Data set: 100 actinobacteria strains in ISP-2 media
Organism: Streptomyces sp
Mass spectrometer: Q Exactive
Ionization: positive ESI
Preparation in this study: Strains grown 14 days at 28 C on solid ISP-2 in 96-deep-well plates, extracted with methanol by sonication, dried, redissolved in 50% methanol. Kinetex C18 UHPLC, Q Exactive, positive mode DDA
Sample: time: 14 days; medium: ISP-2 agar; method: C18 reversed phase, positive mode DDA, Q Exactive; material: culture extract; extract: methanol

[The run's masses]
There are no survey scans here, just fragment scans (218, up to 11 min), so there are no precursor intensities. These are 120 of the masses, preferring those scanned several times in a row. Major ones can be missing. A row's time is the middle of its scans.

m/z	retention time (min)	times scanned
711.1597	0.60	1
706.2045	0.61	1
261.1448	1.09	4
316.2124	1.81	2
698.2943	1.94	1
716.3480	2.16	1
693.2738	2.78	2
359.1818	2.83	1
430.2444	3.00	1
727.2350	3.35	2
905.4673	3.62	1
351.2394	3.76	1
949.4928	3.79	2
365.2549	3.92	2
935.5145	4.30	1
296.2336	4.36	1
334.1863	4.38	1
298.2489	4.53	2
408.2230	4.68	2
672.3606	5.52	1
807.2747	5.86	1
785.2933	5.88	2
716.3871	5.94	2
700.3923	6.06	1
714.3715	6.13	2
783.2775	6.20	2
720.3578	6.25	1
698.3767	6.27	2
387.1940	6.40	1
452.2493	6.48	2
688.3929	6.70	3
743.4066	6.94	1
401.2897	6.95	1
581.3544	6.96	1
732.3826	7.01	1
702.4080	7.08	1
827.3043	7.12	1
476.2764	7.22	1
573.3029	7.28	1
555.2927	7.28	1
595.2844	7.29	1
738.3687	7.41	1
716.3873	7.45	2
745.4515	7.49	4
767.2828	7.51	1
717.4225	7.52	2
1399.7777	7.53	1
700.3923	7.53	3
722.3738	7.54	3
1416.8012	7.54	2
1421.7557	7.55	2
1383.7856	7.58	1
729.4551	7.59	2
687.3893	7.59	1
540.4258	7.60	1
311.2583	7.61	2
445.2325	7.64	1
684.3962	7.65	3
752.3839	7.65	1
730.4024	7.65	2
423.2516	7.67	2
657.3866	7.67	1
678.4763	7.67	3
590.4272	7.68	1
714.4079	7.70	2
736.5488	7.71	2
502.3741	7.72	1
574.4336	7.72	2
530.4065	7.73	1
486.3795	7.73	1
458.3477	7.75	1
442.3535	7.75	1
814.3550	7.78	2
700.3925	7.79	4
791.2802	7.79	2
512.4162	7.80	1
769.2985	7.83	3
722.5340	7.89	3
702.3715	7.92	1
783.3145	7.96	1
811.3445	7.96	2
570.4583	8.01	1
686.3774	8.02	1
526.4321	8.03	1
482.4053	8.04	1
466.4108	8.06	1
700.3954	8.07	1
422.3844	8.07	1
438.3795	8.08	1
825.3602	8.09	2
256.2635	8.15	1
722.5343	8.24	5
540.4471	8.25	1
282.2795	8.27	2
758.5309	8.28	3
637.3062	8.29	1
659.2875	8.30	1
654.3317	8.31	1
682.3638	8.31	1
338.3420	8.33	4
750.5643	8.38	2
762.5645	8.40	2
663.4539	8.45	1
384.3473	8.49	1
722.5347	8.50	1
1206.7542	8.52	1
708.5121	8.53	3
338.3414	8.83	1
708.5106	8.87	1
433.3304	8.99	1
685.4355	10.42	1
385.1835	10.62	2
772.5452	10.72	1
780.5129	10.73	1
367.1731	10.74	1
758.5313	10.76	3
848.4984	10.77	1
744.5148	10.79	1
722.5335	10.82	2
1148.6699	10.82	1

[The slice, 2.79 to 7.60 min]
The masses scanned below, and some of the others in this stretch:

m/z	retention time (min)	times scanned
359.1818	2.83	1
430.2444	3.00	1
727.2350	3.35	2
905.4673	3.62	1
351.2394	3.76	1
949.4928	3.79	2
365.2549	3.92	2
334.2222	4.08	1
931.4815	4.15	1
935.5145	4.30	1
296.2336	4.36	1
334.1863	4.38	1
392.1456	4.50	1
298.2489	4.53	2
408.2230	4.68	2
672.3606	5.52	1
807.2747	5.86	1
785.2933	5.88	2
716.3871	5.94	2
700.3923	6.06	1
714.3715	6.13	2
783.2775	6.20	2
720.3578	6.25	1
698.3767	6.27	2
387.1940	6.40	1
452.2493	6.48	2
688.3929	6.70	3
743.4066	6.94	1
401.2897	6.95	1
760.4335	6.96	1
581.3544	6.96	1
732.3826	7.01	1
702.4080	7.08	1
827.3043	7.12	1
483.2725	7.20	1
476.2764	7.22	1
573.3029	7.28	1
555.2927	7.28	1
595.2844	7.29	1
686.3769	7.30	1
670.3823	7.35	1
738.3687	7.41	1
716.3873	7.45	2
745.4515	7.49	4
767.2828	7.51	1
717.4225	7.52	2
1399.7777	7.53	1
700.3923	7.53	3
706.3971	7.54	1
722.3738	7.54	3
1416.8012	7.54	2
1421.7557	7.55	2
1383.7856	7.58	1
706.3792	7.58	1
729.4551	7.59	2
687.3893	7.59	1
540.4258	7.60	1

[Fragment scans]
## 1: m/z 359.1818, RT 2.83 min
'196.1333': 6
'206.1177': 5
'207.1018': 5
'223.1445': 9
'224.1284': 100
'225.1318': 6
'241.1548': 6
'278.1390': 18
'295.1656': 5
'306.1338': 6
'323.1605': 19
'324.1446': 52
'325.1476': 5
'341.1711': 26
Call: C16H27N2O7+; most likely C16H26N2O7 as [M+H]+. No structure assigned.
Fragment ions: 196.1333 = C11H18NO2+; 206.1177 = C12H16NO2+; 207.1018 = C12H15O3+; 223.1445 = C12H19N2O2+; 224.1284 = C12H18NO3+; 241.1548 = C12H21N2O3+; 278.1390 = C15H20NO4+; 295.1656 = C15H23N2O4+ (loss of CH2O2 + H2O); 306.1338 = C16H20NO5+ (loss of 2 H2O + NH3); 323.1605 = C16H23N2O5+ (loss of 2 H2O); 324.1446 = C16H22NO6+ (loss of H2O + NH3); 341.1711 = C16H25N2O6+ (loss of H2O)

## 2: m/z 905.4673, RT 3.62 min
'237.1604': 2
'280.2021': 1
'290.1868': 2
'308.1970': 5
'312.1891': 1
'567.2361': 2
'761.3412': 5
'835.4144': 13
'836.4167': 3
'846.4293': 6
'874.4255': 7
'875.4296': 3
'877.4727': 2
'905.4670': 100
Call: Losses from the precursor: CO to 877.4727, CH5N to 874.4255. Formula: undetermined. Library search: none.

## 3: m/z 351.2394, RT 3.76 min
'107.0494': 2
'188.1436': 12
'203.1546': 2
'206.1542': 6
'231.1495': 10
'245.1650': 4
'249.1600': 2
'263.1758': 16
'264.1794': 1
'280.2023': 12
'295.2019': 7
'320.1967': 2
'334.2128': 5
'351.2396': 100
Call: C18H31N4O3+; most likely C18H30N4O3 as [M+H]+. No structure assigned.
Fragment ions: 107.0494 = C7H7O+; 188.1436 = C13H18N+; 203.1546 = C13H19N2+; 206.1542 = C13H20NO+; 231.1495 = C14H19N2O+; 245.1650 = C15H21N2O+; 249.1600 = C14H21N2O2+; 263.1758 = C15H23N2O2+ (loss of C3H8N2O); 280.2023 = C15H26N3O2+ (loss of C3H5NO); 295.2019 = C16H27N2O3+ (loss of C2H4N2); 320.1967 = C17H26N3O3+ (loss of CH5N); 334.2128 = C18H28N3O3+ (loss of NH3); 351.2396 = C18H31N4O3+ (precursor)

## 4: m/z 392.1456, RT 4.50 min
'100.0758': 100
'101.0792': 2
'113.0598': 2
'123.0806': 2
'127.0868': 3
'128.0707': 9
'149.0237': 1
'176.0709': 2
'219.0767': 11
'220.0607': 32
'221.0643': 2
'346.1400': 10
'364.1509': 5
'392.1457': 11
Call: C18H22N3O7+; most likely C18H21N3O7 as [M+H]+. No structure assigned.
Possible structures for C18H21N3O7 [M+H]+ (probability): Cc1oc(-c2ccccc2O)nc1C(=O)NC(CCCCN(O)C=O)C(=O)O (in silico): 0.13; something else: 0.87
Fragment ions: 100.0758 = C5H10NO+; 128.0707 = C6H10NO2+; 219.0767 = C11H11N2O3+; 220.0607 = C11H10NO4+; 346.1400 = C17H20N3O5+ (loss of CH2O2); 364.1509 = C17H22N3O6+ (loss of CO); 392.1457 = C18H22N3O7+ (precursor)

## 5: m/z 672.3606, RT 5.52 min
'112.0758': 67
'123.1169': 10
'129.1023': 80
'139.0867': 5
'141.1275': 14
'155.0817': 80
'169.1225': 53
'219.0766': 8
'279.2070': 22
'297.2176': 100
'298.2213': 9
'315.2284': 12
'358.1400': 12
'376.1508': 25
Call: By mass alone: 169.1225 C10H17O2+, 155.0817 C7H11N2O2+, 141.1275 C9H17O+, 129.1023 C6H13N2O+, 123.1169 C9H15+, 112.0758 C6H10NO+. Formula: undetermined. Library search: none.

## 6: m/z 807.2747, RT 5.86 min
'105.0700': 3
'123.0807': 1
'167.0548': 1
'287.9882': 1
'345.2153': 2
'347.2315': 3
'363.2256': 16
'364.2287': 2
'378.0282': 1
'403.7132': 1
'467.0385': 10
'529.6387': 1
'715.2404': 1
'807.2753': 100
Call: By mass alone: 123.0807 C8H11O+, 105.0700 C8H9+. Formula: undetermined. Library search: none.

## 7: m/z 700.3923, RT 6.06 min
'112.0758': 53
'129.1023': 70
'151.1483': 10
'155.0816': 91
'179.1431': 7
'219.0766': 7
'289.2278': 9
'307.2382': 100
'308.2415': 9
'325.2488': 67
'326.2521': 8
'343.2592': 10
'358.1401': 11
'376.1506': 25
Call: C36H54N5O9+; most likely C36H53N5O9 as [M+H]+. No structure assigned.
Fragment ions: 112.0758 = C6H10NO+; 129.1023 = C6H13N2O+; 151.1483 = C11H19+; 155.0816 = C7H11N2O2+; 179.1431 = C12H19O+; 219.0766 = C11H11N2O3+; 289.2278 = C18H29N2O+; 307.2382 = C18H31N2O2+; 325.2488 = C18H33N2O3+; 343.2592 = C18H35N2O4+; 358.1401 = C18H20N3O5+; 376.1506 = C18H22N3O6+

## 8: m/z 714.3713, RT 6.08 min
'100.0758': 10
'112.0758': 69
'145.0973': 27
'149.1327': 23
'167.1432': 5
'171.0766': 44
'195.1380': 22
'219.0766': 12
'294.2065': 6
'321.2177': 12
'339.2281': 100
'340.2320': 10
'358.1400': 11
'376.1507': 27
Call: Best ion formula, uncertain: C36H52N5O10+. This scan alone may not settle the call.
Fragment ions: 100.0758 = C5H10NO+; 112.0758 = C6H10NO+; 145.0973 = C6H13N2O2+; 149.1327 = C11H17+; 167.1432 = C11H19O+; 171.0766 = C7H11N2O3+; 195.1380 = C12H19O2+; 219.0766 = C11H11N2O3+; 294.2065 = C17H28NO3+; 321.2177 = C18H29N2O3+; 339.2281 = C18H31N2O4+; 358.1400 = C18H20N3O5+; 376.1507 = C18H22N3O6+

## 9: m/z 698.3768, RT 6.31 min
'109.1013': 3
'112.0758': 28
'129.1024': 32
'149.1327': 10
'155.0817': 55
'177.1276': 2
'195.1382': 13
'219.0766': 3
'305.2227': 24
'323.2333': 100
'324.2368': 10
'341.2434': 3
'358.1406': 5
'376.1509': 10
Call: By mass alone: 155.0817 C7H11N2O2+, 149.1327 C11H17+, 129.1024 C6H13N2O+, 112.0758 C6H10NO+. Formula: undetermined. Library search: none.

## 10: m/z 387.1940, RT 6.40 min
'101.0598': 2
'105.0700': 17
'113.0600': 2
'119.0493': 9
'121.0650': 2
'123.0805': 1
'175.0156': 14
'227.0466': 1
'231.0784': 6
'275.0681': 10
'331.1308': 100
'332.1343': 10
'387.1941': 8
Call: Losses from the precursor: C4H8 to 331.1308. By mass alone: 105.0700 C8H9+. Candidate ion formulas, none certain: C19H32O6P+, score 0.13. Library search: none.

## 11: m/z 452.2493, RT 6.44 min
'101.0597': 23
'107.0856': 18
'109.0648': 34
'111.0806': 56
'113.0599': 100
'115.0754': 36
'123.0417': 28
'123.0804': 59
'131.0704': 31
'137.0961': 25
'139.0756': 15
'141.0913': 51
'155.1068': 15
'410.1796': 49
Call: Best ion formula, uncertain: C20H38NO10+.
Fragment ions: 101.0597 = C5H9O2+; 107.0856 = C8H11+; 109.0648 = C7H9O+; 111.0806 = C7H11O+; 113.0599 = C6H9O2+; 115.0754 = C6H11O2+; 123.0804 = C8H11O+; 131.0704 = C6H11O3+; 137.0961 = C9H13O+; 139.0756 = C8H11O2+; 141.0913 = C8H13O2+; 155.1068 = C9H15O2+

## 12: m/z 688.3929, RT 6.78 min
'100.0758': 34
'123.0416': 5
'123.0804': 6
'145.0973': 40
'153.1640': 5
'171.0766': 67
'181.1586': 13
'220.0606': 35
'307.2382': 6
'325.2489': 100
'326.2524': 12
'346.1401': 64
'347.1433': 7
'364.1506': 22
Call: By mass alone: 171.0766 C7H11N2O3+, 153.1640 C11H21+, 145.0973 C6H13N2O2+, 100.0758 C5H10NO+. Formula: undetermined. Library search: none.

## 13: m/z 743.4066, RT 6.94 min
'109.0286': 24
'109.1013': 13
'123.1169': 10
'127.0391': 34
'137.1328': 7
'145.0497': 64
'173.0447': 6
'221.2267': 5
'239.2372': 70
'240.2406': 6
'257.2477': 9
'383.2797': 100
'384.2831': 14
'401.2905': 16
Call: C34H63O17+; most likely C34H62O17 as [M+H]+. No structure assigned.
Fragment ions: 109.0286 = C6H5O2+; 109.1013 = C8H13+; 123.1169 = C9H15+; 127.0391 = C6H7O3+; 137.1328 = C10H17+; 145.0497 = C6H9O4+; 173.0447 = C7H9O5+; 221.2267 = C16H29+; 239.2372 = C16H31O+; 257.2477 = C16H33O2+; 383.2797 = C22H39O5+; 401.2905 = C22H41O6+

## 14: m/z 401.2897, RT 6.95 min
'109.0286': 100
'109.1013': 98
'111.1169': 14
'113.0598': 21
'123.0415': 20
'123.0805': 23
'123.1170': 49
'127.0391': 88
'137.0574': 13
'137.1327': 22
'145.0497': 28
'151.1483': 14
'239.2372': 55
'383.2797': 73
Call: Ion formula C22H41O6+; adduct and structure open.
Fragment ions: 109.0286 = C6H5O2+; 109.1013 = C8H13+; 111.1169 = C8H15+; 113.0598 = C6H9O2+; 123.0805 = C8H11O+; 123.1170 = C9H15+; 127.0391 = C6H7O3+; 137.1327 = C10H17+; 145.0497 = C6H9O4+; 151.1483 = C11H19+; 239.2372 = C16H31O+; 383.2797 = C22H39O5+ (loss of H2O)

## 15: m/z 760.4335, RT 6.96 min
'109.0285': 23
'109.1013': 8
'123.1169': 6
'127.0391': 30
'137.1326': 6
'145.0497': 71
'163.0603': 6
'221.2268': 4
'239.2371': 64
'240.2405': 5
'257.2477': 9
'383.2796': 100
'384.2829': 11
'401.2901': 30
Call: Appears at about the same time as scan 13, and together they fit one molecule, C34H62O17, as [M+H]+ there and [M+NH4]+ here. That would make the ion C34H66NO17+.
Fragment ions: 109.0285 = C6H5O2+; 109.1013 = C8H13+; 123.1169 = C9H15+; 127.0391 = C6H7O3+; 137.1326 = C10H17+; 145.0497 = C6H9O4+; 163.0603 = C6H11O5+; 221.2268 = C16H29+; 239.2371 = C16H31O+; 257.2477 = C16H33O2+; 383.2796 = C22H39O5+; 401.2901 = C22H41O6+

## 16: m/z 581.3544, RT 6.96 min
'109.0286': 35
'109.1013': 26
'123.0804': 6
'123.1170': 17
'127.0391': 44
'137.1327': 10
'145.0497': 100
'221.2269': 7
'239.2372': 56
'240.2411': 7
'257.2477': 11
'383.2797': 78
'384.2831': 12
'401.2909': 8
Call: C28H53O12+; most likely C28H52O12 as [M+H]+. No structure assigned.
Possible structures for C28H52O12 [M+H]+ (probability): CCCCCCCCCCCCCCCC(=O)OCC1OC(CO)(OC2OC(CO)C(O)C(O)C2O)C(O)C1O: 0.14; CCCCCCCCCCCCCCCC(=O)OCC1OC(OC2(CO)OC(CO)C(O)C2O)C(O)C(O)C1O: 0.10; CCCCCCCCCCCCCCCC(=O)OC1C(O)C(CO)OC1(CO)OC1OC(CO)C(O)C(O)C1O: 0.09; 2-O-hexadecanoyl-alpha,alpha-trehalose, CCCCCCCCCCCCCCCC(=O)OC1C(OC2OC(CO)C(O)C(O)C2O)OC(CO)C(O)C1O: 0.06; alpha,alpha'-Trehalose 6-palmitate, CCCCCCCCCCCCCCCC(=O)OCC1OC(OC2OC(CO)C(O)C(O)C2O)C(O)C(O)C1O: 0.05; something else: 0.56
Fragment ions: 109.0286 = C6H5O2+; 109.1013 = C8H13+; 123.0804 = C8H11O+; 123.1170 = C9H15+; 127.0391 = C6H7O3+; 137.1327 = C10H17+; 145.0497 = C6H9O4+; 221.2269 = C16H29+; 239.2372 = C16H31O+; 257.2477 = C16H33O2+; 383.2797 = C22H39O5+; 401.2909 = C22H41O6+

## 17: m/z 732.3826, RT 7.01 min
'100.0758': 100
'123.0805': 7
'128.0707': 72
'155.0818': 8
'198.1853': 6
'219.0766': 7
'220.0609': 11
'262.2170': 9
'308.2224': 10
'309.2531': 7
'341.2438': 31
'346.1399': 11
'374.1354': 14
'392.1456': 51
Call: By mass alone: 128.0707 C6H10NO2+, 123.0805 C8H11O+, 100.0758 C5H10NO+. Formula: undetermined. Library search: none.

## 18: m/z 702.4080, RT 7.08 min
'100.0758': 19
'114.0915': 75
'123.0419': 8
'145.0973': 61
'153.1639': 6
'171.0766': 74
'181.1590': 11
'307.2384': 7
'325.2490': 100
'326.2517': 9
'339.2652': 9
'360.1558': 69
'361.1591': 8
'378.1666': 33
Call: By mass alone: 153.1639 C11H21+, 145.0973 C6H13N2O2+, 114.0915 C6H12NO+, 100.0758 C5H10NO+. Formula: undetermined. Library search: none.

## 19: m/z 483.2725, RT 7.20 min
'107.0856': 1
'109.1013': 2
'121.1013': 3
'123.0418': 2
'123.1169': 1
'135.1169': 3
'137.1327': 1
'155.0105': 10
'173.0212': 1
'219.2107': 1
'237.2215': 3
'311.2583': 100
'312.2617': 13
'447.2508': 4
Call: C22H44O9P+; most likely C22H43O9P as [M+H]+. No structure assigned.
Fragment ions: 155.0105 = C3H8O5P+; 311.2583 = C19H35O3+; 447.2508 = C22H40O7P+ (loss of 2 H2O)

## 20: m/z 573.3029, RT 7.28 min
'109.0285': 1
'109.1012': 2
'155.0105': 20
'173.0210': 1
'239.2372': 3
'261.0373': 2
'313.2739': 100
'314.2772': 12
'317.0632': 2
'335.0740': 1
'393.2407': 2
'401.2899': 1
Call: Likely the lipid LPI 16:0 (C25H49O12P, [M+H]+).
Fragment ions: 155.0105 = C3H8O5P+; 313.2739 = C19H37O3+

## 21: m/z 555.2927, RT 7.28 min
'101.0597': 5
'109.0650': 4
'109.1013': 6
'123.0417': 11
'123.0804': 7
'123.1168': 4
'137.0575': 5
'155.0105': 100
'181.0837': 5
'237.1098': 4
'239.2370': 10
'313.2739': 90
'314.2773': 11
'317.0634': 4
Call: A weak lead: LPI 16:0, C25H49O12P, [M+H-H2O]+. This ion alone may not settle the call.
Fragment ions: 101.0597 = C5H9O2+; 109.1013 = C8H13+; 123.0804 = C8H11O+; 123.1168 = C9H15+; 155.0105 = C3H8O5P+; 239.2370 = C16H31O+; 313.2739 = C19H37O3+; 317.0634 = C9H18O10P+

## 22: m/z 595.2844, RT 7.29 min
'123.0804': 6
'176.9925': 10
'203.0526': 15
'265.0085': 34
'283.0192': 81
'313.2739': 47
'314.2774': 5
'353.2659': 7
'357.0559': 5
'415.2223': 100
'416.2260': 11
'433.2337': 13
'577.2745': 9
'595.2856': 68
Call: Comes out with scan 20, and together they fit one molecule, C25H49O12P, as [M+H]+ there and [M+Na]+ here. Likely the lipid LPI 16:0 (C25H49O12P, [M+Na]+).
Fragment ions: 123.0804 = C8H11O+; 176.9925 = C3H7NaO5P+; 203.0526 = C6H12NaO6+; 265.0085 = C6H11NaO8P+; 283.0192 = C6H13NaO9P+; 313.2739 = C19H37O3+; 353.2659 = C19H38NaO4+; 357.0559 = C9H19NaO11P+; 415.2223 = C19H37NaO6P+; 433.2337 = C19H39NaO7P+; 577.2745 = C25H47NaO11P+ (loss of H2O); 595.2856 = C25H49NaO12P+ (precursor)

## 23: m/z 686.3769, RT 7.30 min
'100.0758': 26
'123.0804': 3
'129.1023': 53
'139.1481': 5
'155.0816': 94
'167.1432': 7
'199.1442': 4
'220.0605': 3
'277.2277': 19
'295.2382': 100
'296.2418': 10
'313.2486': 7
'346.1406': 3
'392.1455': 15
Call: By mass alone: 167.1432 C11H19O+, 155.0816 C7H11N2O2+, 129.1023 C6H13N2O+, 100.0758 C5H10NO+. Formula: undetermined. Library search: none.

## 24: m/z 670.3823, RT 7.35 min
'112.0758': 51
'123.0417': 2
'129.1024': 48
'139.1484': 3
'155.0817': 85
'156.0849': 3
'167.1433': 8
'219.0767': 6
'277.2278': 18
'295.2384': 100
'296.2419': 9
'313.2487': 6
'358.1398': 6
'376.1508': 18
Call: By mass alone: 167.1433 C11H19O+, 155.0817 C7H11N2O2+, 129.1024 C6H13N2O+, 112.0758 C6H10NO+. Formula: undetermined. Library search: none.

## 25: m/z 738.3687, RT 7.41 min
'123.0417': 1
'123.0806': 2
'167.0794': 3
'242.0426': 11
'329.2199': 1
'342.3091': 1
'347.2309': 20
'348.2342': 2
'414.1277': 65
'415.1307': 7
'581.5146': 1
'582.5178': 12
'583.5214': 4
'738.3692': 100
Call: C36H53N5NaO10+; most likely C36H53N5O10 as [M+Na]+. No structure assigned.
Fragment ions: 167.0794 = C6H12N2NaO2+; 347.2309 = C18H32N2NaO3+; 738.3692 = C36H53N5NaO10+ (precursor)

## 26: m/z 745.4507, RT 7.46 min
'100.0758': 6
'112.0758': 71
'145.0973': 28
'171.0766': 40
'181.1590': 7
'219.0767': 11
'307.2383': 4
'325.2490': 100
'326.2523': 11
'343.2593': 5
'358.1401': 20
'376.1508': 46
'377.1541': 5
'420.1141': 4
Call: By mass alone: 145.0973 C6H13N2O2+, 112.0758 C6H10NO+, 100.0758 C5H10NO+. Formula: undetermined. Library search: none.

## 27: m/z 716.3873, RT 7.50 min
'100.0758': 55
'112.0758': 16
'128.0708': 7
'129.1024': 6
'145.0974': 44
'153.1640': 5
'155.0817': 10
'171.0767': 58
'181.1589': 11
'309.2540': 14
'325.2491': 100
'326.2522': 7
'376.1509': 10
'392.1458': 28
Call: Elutes with scan 25, and together they fit one molecule, C36H53N5O10, as [M+Na]+ there and [M+H]+ here. That would make the ion C36H54N5O10+.
Fragment ions: 100.0758 = C5H10NO+; 112.0758 = C6H10NO+; 128.0708 = C6H10NO2+; 129.1024 = C6H13N2O+; 145.0974 = C6H13N2O2+; 153.1640 = C11H21+; 155.0817 = C7H11N2O2+; 171.0767 = C7H11N2O3+; 181.1589 = C12H21O+; 309.2540 = C18H33N2O2+; 325.2491 = C18H33N2O3+; 376.1509 = C18H22N3O6+; 392.1458 = C18H22N3O7+

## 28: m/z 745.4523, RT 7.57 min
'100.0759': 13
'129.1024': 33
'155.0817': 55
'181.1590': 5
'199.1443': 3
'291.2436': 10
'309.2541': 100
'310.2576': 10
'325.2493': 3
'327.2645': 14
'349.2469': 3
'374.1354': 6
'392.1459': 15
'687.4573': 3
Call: By mass alone: 155.0817 C7H11N2O2+, 129.1024 C6H13N2O+, 100.0759 C5H10NO+. Formula: undetermined. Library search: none.

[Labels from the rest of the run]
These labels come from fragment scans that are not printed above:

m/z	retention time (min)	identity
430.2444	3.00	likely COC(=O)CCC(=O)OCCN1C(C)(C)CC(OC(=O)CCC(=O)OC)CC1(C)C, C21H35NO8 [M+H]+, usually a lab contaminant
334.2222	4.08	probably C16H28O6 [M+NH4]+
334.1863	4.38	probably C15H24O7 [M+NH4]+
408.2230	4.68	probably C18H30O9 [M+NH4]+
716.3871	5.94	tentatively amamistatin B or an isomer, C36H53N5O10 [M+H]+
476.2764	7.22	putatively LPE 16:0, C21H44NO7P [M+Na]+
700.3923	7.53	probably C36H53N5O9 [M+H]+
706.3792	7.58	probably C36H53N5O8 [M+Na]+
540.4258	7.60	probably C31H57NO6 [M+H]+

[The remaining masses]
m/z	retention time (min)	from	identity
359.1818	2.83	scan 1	probably C16H26N2O7 [M+H]+
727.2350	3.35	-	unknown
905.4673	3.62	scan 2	unknown
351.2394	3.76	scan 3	probably C18H30N4O3 [M+H]+
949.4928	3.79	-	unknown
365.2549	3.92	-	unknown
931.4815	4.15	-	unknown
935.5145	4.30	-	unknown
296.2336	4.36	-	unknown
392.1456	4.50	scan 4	probably C18H21N3O7 [M+H]+
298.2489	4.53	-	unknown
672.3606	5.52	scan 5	unknown
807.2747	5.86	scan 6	unknown
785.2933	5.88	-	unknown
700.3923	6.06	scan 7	probably C36H53N5O9 [M+H]+
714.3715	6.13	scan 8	tentatively C36H52N5O10+
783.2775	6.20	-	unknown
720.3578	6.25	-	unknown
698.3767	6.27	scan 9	unknown
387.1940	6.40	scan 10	unknown
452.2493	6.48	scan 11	tentatively C20H38NO10+
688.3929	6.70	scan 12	unknown
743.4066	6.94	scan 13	probably C34H62O17 [M+H]+
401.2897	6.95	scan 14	C22H41O6+
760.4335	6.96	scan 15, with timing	probably [M+NH4]+ of the molecule that gives 743.4066 (C34H62O17)
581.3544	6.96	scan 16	probably C28H52O12 [M+H]+
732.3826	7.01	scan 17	unknown
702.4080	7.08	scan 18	unknown
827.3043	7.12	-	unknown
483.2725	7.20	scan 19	probably C22H43O9P [M+H]+
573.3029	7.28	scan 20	likely LPI 16:0, C25H49O12P [M+H]+
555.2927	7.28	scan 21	tentatively LPI 16:0, C25H49O12P [M+H-H2O]+
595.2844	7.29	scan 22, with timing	probably [M+Na]+ of the molecule that gives 573.3029 (likely LPI 16:0)
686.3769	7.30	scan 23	unknown
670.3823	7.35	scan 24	unknown
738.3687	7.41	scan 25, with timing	probably [M+Na]+ of the molecule that gives 716.3873 (C36H53N5O10)
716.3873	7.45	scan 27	probably C36H53N5O10 [M+H]+
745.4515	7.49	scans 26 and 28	unknown
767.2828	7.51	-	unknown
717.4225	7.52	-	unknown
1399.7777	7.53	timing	probably [2M+H]+ of the molecule that gives 700.3923 (C36H53N5O9)
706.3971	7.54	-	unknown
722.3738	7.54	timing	probably [M+Na]+ of the molecule that gives 700.3923 (C36H53N5O9)
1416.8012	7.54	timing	probably [2M+NH4]+ of the molecule that gives 700.3923 (C36H53N5O9)
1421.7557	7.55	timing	probably [2M+Na]+ of the molecule that gives 700.3923 (C36H53N5O9)
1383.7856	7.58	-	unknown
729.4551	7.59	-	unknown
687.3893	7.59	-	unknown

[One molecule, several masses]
- At 6.94 min, 2 masses probably come from one molecule, C34H62O17: 743.4066 [M+H]+ and 760.4335 [M+NH4]+.
- At 7.28 min, 2 masses probably come from one molecule, likely LPI 16:0 (C25H49O12P): 573.3029 [M+H]+ and 595.2844 [M+Na]+.
- At 7.45 min, 2 masses probably come from one molecule, C36H53N5O10: 716.3873 [M+H]+ and 738.3687 [M+Na]+.
- At 7.53 min, 5 masses probably come from one molecule, C36H53N5O9: 700.3923 [M+H]+, 722.3738 [M+Na]+, 1399.7777 [2M+H]+, 1421.7557 [2M+Na]+ and 1416.8012 [2M+NH4]+.